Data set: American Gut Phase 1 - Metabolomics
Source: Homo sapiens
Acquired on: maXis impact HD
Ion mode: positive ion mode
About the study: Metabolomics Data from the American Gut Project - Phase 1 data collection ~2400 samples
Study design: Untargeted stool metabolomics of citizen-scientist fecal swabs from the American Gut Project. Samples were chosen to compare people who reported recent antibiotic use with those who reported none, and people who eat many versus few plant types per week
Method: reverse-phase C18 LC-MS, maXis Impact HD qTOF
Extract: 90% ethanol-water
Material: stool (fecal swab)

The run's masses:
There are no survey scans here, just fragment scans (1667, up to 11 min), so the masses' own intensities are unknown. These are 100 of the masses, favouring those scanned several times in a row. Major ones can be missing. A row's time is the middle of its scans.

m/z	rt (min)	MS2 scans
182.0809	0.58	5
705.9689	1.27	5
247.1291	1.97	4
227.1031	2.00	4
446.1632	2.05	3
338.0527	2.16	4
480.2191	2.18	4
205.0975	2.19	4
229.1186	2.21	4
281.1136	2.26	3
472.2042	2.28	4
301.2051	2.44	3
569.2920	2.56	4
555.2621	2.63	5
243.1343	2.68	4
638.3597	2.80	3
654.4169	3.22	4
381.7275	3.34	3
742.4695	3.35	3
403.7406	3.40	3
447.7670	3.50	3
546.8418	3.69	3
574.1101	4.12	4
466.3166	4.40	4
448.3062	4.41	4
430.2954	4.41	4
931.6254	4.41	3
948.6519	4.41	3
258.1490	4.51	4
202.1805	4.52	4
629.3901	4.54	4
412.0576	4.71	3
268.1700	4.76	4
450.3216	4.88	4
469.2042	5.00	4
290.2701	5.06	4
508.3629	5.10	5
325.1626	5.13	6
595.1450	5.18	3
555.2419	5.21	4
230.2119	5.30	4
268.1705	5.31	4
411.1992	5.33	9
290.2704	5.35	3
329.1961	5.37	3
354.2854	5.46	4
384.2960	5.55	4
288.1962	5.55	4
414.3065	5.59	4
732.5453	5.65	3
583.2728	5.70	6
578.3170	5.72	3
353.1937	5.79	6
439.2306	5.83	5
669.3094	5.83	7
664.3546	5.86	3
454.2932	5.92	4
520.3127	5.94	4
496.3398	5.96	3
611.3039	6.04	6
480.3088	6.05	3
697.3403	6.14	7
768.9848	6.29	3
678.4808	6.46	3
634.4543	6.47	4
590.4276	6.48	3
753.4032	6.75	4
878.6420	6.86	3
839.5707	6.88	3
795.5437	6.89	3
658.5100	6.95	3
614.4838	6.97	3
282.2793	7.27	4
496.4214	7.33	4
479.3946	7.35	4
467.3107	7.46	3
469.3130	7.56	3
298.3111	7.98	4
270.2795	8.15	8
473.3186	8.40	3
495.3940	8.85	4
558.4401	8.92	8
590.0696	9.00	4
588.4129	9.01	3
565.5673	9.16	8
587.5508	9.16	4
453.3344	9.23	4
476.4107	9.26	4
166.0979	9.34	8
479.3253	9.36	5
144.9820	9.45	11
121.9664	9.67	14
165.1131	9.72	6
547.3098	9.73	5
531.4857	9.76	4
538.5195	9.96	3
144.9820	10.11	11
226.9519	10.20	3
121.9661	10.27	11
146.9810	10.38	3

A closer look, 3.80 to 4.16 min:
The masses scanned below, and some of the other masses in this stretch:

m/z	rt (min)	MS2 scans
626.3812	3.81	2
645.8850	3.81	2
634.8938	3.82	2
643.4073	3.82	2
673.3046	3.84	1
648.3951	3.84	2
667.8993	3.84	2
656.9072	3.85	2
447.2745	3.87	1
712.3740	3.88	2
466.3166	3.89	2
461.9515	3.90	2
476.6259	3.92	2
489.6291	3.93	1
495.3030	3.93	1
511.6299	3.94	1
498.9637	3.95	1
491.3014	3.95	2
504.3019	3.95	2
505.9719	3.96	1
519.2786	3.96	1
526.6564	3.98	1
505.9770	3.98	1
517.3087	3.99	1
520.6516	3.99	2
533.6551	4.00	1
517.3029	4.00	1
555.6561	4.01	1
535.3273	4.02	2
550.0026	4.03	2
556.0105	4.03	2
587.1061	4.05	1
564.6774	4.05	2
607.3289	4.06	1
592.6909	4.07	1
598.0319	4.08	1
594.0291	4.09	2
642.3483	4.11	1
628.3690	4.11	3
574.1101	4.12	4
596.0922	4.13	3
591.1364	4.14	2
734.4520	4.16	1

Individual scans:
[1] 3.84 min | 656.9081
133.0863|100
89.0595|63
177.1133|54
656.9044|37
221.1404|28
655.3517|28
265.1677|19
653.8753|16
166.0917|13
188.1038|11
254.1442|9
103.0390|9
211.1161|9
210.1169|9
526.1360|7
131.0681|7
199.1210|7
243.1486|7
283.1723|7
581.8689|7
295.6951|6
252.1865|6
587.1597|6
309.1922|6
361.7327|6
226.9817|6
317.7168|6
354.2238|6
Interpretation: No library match. Formula: undetermined. Small ions: 103.0390 C4H7O3+, 89.0595 C4H9O2+. Commonly read as 89.0595 (polyethylene glycol unit), though other structures fit.

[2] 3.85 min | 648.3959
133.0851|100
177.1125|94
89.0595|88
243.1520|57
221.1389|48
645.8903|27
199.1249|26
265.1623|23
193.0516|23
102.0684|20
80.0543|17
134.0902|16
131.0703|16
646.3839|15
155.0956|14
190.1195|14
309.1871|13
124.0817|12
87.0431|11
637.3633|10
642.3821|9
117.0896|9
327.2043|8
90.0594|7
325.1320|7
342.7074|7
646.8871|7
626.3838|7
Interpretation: Best ion formula, uncertain: C32H58NO12+. A better scan would help confirm this.
Annotated peaks:
  87.0431 C4H7O2+
  89.0595 C4H9O2+
  131.0703 C6H11O3+
  193.0516 C13H7NO+•
  221.1389 C10H21O5+

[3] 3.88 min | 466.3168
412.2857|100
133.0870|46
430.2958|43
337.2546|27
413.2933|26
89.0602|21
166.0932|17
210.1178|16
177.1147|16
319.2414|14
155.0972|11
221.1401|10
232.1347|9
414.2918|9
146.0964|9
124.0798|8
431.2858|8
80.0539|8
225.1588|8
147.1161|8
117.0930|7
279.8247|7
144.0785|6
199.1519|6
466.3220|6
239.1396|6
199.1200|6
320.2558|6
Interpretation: Tentatively glycocholic acid, CC(CCC(=O)NCC(=O)O)C1CCC2C3C(O)CC4CC(O)CCC4(C)C3CC(O)C12C or a related isomer (C26H43NO6, [M+H]+). Class: Steroids and steroid derivatives.
Annotated peaks:
  146.0964 C10H12N+
  147.1161 C11H15+
  319.2414 C24H31+
  412.2857 C26H38NO3+ loss of 3 H2O
  413.2933 C26H39NO3+•
  430.2958 C26H40NO4+ loss of 2 H2O
Ranked candidates for C26H43NO6 [M+H]+:
  glycohyocholic acid, CC(CCC(=O)NCC(=O)O)C1CCC2C3C(O)C(O)C4CC(O)CCC4(C)C3CCC12C: 5%
  glycocholic acid, CC(CCC(=O)NCC(=O)O)C1CCC2C3C(O)CC4CC(O)CCC4(C)C3CC(O)C12C: 5%
  CC(CCC(=O)NCC(=O)O)C1CCC2C3CC(O)C4C(O)CCCC4(C)C3CC(O)C12C: 3%
  something else: 87%

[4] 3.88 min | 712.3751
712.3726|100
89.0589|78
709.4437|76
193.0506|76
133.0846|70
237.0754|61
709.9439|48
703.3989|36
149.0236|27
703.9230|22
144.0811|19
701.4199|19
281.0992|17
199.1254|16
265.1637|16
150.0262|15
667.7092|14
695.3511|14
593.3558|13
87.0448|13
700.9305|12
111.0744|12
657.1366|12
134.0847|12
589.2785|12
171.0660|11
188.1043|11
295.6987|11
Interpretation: Best ion formula, uncertain: C32H58NO16+. A better scan would help confirm this.

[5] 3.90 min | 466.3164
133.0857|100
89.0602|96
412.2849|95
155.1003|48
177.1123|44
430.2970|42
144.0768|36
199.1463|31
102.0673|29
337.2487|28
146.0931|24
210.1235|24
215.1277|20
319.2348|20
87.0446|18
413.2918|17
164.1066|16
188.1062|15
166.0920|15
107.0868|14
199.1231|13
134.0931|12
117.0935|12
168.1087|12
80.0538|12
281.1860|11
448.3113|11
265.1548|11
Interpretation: The ion is C26H44NO6+. Class: Steroids and steroid derivatives.
Annotated peaks:
  87.0446 C4H7O2+
  164.1066 C10H14NO+
  188.1062 C12H14NO+
  210.1235 C12H18O3+•
  215.1277 C11H19O4+
  412.2849 C26H38NO3+ loss of 3 H2O
  413.2918 C26H39NO3+•
  430.2970 C26H40NO4+ loss of 2 H2O
Ranked candidates for C26H43NO6 [M+H]+:
  CC(CCC(=O)NCC(=O)O)C1CCC2C3(O)CCC4CC(O)CCC4(C)C3CC(O)C12C: 5%
  CC(CCC(=O)NCC(=O)O)C1CCC2C3CC(O)C4CC(O)CCC4(C)C3CC(O)C12C: 4%
  CC(CCC(=O)NCC(=O)O)C1CCC2C3CC(O)C4C(O)CCCC4(C)C3CC(O)C12C: 3%
  something else: 88%

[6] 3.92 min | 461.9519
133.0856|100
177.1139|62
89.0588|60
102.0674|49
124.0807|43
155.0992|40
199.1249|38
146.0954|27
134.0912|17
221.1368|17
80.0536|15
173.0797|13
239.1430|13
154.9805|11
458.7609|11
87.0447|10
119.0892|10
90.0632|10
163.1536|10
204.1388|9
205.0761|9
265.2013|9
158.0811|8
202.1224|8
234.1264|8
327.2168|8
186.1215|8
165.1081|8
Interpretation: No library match. Formula: undetermined. Small ions: 158.0811 C7H12NO3+, 146.0954 C10H12N+, 89.0588 C4H9O2+, 87.0447 C4H7O2+. Commonly read as 89.0588 (polyethylene glycol unit), though other structures fit.

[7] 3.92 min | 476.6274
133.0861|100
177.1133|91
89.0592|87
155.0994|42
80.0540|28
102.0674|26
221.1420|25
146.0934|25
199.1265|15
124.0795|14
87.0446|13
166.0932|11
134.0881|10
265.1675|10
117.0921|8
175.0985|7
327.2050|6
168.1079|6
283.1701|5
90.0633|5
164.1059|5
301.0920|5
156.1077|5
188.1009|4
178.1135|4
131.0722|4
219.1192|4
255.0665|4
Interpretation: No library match. Formula: undetermined. Small ions: 89.0592 C4H9O2+, 87.0446 C4H7O2+. Commonly read as 89.0592 (polyethylene glycol unit), though other structures fit.

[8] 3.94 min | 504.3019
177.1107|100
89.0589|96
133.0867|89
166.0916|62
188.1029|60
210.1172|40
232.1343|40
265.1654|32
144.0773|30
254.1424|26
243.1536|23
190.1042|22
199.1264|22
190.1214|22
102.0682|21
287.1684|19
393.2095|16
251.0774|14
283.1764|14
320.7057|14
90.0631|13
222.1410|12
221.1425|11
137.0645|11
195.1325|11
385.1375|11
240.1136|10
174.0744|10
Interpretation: Best ion formula, uncertain: C21H46NO12+. A better scan would help confirm this.

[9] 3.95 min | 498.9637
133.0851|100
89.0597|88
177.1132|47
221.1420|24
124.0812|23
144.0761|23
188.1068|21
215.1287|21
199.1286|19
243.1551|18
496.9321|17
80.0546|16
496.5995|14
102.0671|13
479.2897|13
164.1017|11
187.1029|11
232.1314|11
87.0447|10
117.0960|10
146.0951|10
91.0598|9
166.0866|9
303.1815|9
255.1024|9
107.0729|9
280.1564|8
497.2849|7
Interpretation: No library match. Formula: undetermined. Small ions: 144.0761 C5H10N3O2+, 89.0597 C4H9O2+, 87.0447 C4H7O2+. Commonly read as 89.0597 (polyethylene glycol unit), though other structures fit.

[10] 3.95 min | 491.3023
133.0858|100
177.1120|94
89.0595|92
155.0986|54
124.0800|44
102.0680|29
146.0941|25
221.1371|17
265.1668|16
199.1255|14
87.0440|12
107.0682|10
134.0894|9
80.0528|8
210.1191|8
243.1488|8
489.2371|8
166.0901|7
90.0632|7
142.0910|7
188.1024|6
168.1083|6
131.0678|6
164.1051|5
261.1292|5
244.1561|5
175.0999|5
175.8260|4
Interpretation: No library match. Formula: undetermined. Small ions: 89.0595 C4H9O2+, 87.0440 C4H7O2+. Commonly read as 89.0595 (polyethylene glycol unit), though other structures fit.

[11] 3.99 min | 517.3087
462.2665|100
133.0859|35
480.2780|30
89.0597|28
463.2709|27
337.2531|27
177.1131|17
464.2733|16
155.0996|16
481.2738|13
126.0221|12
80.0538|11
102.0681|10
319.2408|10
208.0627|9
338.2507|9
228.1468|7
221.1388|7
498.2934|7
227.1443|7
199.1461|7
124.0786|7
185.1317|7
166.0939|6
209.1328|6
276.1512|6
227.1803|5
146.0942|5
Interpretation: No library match. Formula: undetermined. Small ions: 89.0597 C4H9O2+. Commonly read as 89.0597 (polyethylene glycol unit), though other structures fit.

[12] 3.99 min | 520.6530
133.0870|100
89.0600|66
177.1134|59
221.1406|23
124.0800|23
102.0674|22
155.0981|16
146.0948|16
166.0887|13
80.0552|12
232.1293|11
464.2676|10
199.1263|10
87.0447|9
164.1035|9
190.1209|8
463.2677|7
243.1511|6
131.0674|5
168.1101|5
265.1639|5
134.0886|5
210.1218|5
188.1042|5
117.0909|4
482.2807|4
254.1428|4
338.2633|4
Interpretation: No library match. Formula: undetermined. Small ions: 89.0600 C4H9O2+, 87.0447 C4H7O2+. Commonly read as 89.0600 (polyethylene glycol unit), though other structures fit.

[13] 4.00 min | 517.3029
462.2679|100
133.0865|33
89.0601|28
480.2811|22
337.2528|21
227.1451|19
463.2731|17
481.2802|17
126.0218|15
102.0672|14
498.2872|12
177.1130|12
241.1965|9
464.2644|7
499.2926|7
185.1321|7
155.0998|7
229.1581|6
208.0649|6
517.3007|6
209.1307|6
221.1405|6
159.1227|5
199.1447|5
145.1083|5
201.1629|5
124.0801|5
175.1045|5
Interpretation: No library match. Formula: undetermined. Mass differences fit 2 H2O to 481.2802. Small ions: 89.0601 C4H9O2+. Commonly read as 89.0601 (polyethylene glycol unit), though other structures fit.

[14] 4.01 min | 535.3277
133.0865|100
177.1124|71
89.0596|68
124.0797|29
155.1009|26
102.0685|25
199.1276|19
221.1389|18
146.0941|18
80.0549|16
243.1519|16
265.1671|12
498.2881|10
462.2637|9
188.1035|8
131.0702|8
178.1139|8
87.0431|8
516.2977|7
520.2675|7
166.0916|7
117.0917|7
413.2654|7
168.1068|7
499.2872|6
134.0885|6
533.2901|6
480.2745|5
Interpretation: Best ion formula, uncertain: C30H47O8+. A better scan would help confirm this.
Annotated peaks:
  87.0431 C4H7O2+
  117.0917 C6H13O2+
  131.0702 C6H11O3+
  413.2654 C26H37O4+ loss of C4H10O4

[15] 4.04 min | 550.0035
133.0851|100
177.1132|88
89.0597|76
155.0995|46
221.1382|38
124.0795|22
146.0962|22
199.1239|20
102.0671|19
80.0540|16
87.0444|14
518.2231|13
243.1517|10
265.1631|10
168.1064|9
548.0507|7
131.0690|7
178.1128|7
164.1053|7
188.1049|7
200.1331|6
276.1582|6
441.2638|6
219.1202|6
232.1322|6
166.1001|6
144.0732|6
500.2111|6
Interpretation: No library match. Formula: undetermined. Small ions: 146.0962 C10H12N+, 89.0597 C4H9O2+, 87.0444 C4H7O2+. Commonly read as 89.0597 (polyethylene glycol unit), though other structures fit.

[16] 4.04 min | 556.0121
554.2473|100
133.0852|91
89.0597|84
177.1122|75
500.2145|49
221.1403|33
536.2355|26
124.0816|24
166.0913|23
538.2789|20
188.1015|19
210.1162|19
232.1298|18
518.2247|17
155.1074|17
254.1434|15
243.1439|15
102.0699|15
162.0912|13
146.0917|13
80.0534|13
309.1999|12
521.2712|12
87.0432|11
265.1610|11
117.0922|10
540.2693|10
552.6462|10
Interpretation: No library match. Formula: undetermined. Small ions: 146.0917 C5H12N3O2+, 89.0597 C4H9O2+, 87.0432 C4H7O2+. Commonly read as 89.0597 (polyethylene glycol unit), though other structures fit.

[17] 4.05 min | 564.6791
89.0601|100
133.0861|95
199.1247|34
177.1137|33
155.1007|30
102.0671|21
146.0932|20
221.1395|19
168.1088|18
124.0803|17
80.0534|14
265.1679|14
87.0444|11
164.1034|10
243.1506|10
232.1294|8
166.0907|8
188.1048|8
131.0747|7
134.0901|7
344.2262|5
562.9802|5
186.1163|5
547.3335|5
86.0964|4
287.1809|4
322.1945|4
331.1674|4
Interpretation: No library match. Formula: undetermined. Small ions: 89.0601 C4H9O2+, 87.0444 C4H7O2+. Commonly read as 89.0601 (polyethylene glycol unit), though other structures fit.

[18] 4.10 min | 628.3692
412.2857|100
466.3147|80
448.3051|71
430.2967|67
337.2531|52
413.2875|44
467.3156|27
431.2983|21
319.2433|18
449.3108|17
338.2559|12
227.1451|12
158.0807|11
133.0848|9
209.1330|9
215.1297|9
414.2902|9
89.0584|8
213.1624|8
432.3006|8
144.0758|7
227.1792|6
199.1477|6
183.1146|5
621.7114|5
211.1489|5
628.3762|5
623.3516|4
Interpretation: Ion C32H54NO11+, likely [M+H]+ of C32H53NO11; structure open. Class: Steroids and steroid derivatives. A better scan would help confirm this.
Annotated peaks:
  158.0807 C7H12NO3+
  199.1477 C15H19+
  209.1330 C16H17+
  211.1489 C16H19+
  213.1624 C16H21+
  227.1792 C17H23+
  319.2433 C24H31+
  337.2531 C24H33O+
  430.2967 C26H40NO4+ loss of C6H14O7
  448.3051 C26H42NO5+ loss of C6H12O6
  466.3147 C26H44NO6+ loss of C6H10O5
Ranked candidates for C32H53NO11 [M+H]+:
  CC(CCC(=O)NCC(=O)O)C1CCC2C3C(O)CC4CC(OC5OC(CO)C(O)C(O)C5O)CCC4(C)C3CC(O)C12C (in silico): 7%
  CC(CCC(=O)NCC(=O)O)C1CCC2C3C(O)CC4CC(O)CCC4(C)C3CC(OC3OC(CO)C(O)C(O)C3O)C12C (in silico): 5%
  something else: 88%

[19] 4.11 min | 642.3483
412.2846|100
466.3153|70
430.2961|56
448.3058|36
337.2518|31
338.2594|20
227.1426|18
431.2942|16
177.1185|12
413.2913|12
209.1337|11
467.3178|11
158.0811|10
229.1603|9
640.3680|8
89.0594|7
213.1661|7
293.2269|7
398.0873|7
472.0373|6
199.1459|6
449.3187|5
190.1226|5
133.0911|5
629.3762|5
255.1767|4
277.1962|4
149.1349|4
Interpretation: Tentatively CC(CCC(=O)NCC(=O)O)C1CCC2C3C(O)CC4CC(OC5OC(C(=O)O)C(O)C(O)C5O)CCC4(C)C3CC(O)C12C or a related isomer (C32H51NO12, [M+H]+). Class: Steroids and steroid derivatives.
Annotated peaks:
  89.0594 C4H9O2+
  158.0811 C7H12NO3+
  190.1226 C12H16NO+
  227.1426 C16H19O+
  277.1962 C21H25+
  293.2269 C22H29+
  337.2518 C24H33O+
  338.2594 C24H34O+•
  412.2846 C26H38NO3+
  430.2961 C26H40NO4+
  431.2942 C30H39O2+
  448.3058 C26H42NO5+ loss of C6H10O7
  466.3153 C26H44NO6+ loss of C6H8O6
Ranked candidates for C32H51NO12 [M+H]+:
  CC(CCC(=O)NCC(=O)O)C1CCC2C3C(O)CC4CC(OC5OC(C(=O)O)C(O)C(O)C5O)CCC4(C)C3CC(O)C12C: 34%
  CC(CCC(=O)NCC(=O)O)C1CCC2C3CCC4CC(OC5OC(C(=O)O)C(O)C(O)C5O)CC(O)C4(C)C3CC(O)C12C: 8%
  something else: 58%

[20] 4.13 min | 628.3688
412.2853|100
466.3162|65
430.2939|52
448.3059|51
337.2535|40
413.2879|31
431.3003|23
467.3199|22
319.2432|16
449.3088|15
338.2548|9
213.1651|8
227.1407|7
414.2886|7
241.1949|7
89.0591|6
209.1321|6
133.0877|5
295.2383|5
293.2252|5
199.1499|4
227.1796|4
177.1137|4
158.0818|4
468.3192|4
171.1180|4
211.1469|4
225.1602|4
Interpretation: Ion C32H54NO11+, likely [M+H]+ of C32H53NO11; structure open. Class: Steroids and steroid derivatives.
Annotated peaks:
  89.0591 C4H9O2+
  209.1321 C16H17+
  227.1796 C17H23+
  241.1949 C18H25+
  293.2252 C22H29+
  319.2432 C24H31+
  337.2535 C24H33O+
  430.2939 C26H40NO4+ loss of C6H14O7
  431.3003 C23H43O7+ loss of C9H11NO4
  448.3059 C26H42NO5+ loss of C6H12O6
  466.3162 C26H44NO6+ loss of C6H10O5
Ranked candidates for C32H53NO11 [M+H]+:
  CC(CCC(=O)NCC(=O)O)C1CCC2C3C(O)CC4CC(OC5OC(CO)C(O)C(O)C5O)CCC4(C)C3CC(O)C12C (in silico): 8%
  CC(CCC(=O)NCC(=O)O)C1CCC2C3C(O)CC4CC(O)CCC4(C)C3CC(OC3OC(CO)C(O)C(O)C3O)C12C (in silico): 3%
  something else: 89%

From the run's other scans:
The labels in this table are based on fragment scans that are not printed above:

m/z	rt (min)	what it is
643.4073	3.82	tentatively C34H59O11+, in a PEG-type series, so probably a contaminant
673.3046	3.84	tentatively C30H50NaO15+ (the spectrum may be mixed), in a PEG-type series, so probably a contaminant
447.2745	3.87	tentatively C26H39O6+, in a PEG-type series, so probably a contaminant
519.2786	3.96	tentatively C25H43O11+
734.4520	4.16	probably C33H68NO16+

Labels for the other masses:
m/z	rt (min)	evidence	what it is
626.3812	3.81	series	likely an ethoxylated polymer, in a series with steps of C2H4O
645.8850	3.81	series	likely an ethoxylated polymer, in a series with steps of C2H4O
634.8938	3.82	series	likely an ethoxylated polymer, in a series with steps of C2H4O
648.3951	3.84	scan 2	tentatively C32H58NO12+, in a PEG-type series, so probably a contaminant
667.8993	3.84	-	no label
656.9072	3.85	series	likely an ethoxylated polymer, in a series with steps of C2H4O
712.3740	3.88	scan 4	tentatively C32H58NO16+
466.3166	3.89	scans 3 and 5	tentatively glycocholic acid or an isomer, C26H43NO6 [M+H]+
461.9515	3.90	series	likely an ethoxylated polymer, in a series with steps of C2H4O
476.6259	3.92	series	likely an ethoxylated polymer, in a series with steps of C2H4O
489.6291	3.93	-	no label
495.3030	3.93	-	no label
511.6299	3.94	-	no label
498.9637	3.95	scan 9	no label
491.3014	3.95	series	likely an ethoxylated polymer, in a series with steps of C2H4O
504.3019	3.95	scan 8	tentatively C21H46NO12+
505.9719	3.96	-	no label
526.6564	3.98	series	likely an ethoxylated polymer, in a series with steps of C2H4O
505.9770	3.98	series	likely an ethoxylated polymer, in a series with steps of C2H4O
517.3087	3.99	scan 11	no label
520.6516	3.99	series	likely an ethoxylated polymer, in a series with steps of C2H4O
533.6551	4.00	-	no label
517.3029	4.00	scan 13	no label
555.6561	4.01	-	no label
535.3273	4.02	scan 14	tentatively C30H47O8+, in a PEG-type series, so probably a contaminant
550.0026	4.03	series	likely an ethoxylated polymer, in a series with steps of C2H4O
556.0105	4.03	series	likely an ethoxylated polymer, in a series with steps of C2H4O
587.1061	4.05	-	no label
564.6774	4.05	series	likely an ethoxylated polymer, in a series with steps of C2H4O
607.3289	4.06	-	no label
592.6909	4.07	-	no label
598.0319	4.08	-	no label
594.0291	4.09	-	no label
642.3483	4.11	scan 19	tentatively CC(CCC(=O)NCC(=O)O)C1CCC2C3C(O)CC4CC(OC5OC(C(=O)O)C(O)C(O)C5O)CCC4(C)C3CC(O)C12C or an isomer, C32H51NO12 [M+H]+
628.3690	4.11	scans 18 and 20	probably C32H53NO11 [M+H]+
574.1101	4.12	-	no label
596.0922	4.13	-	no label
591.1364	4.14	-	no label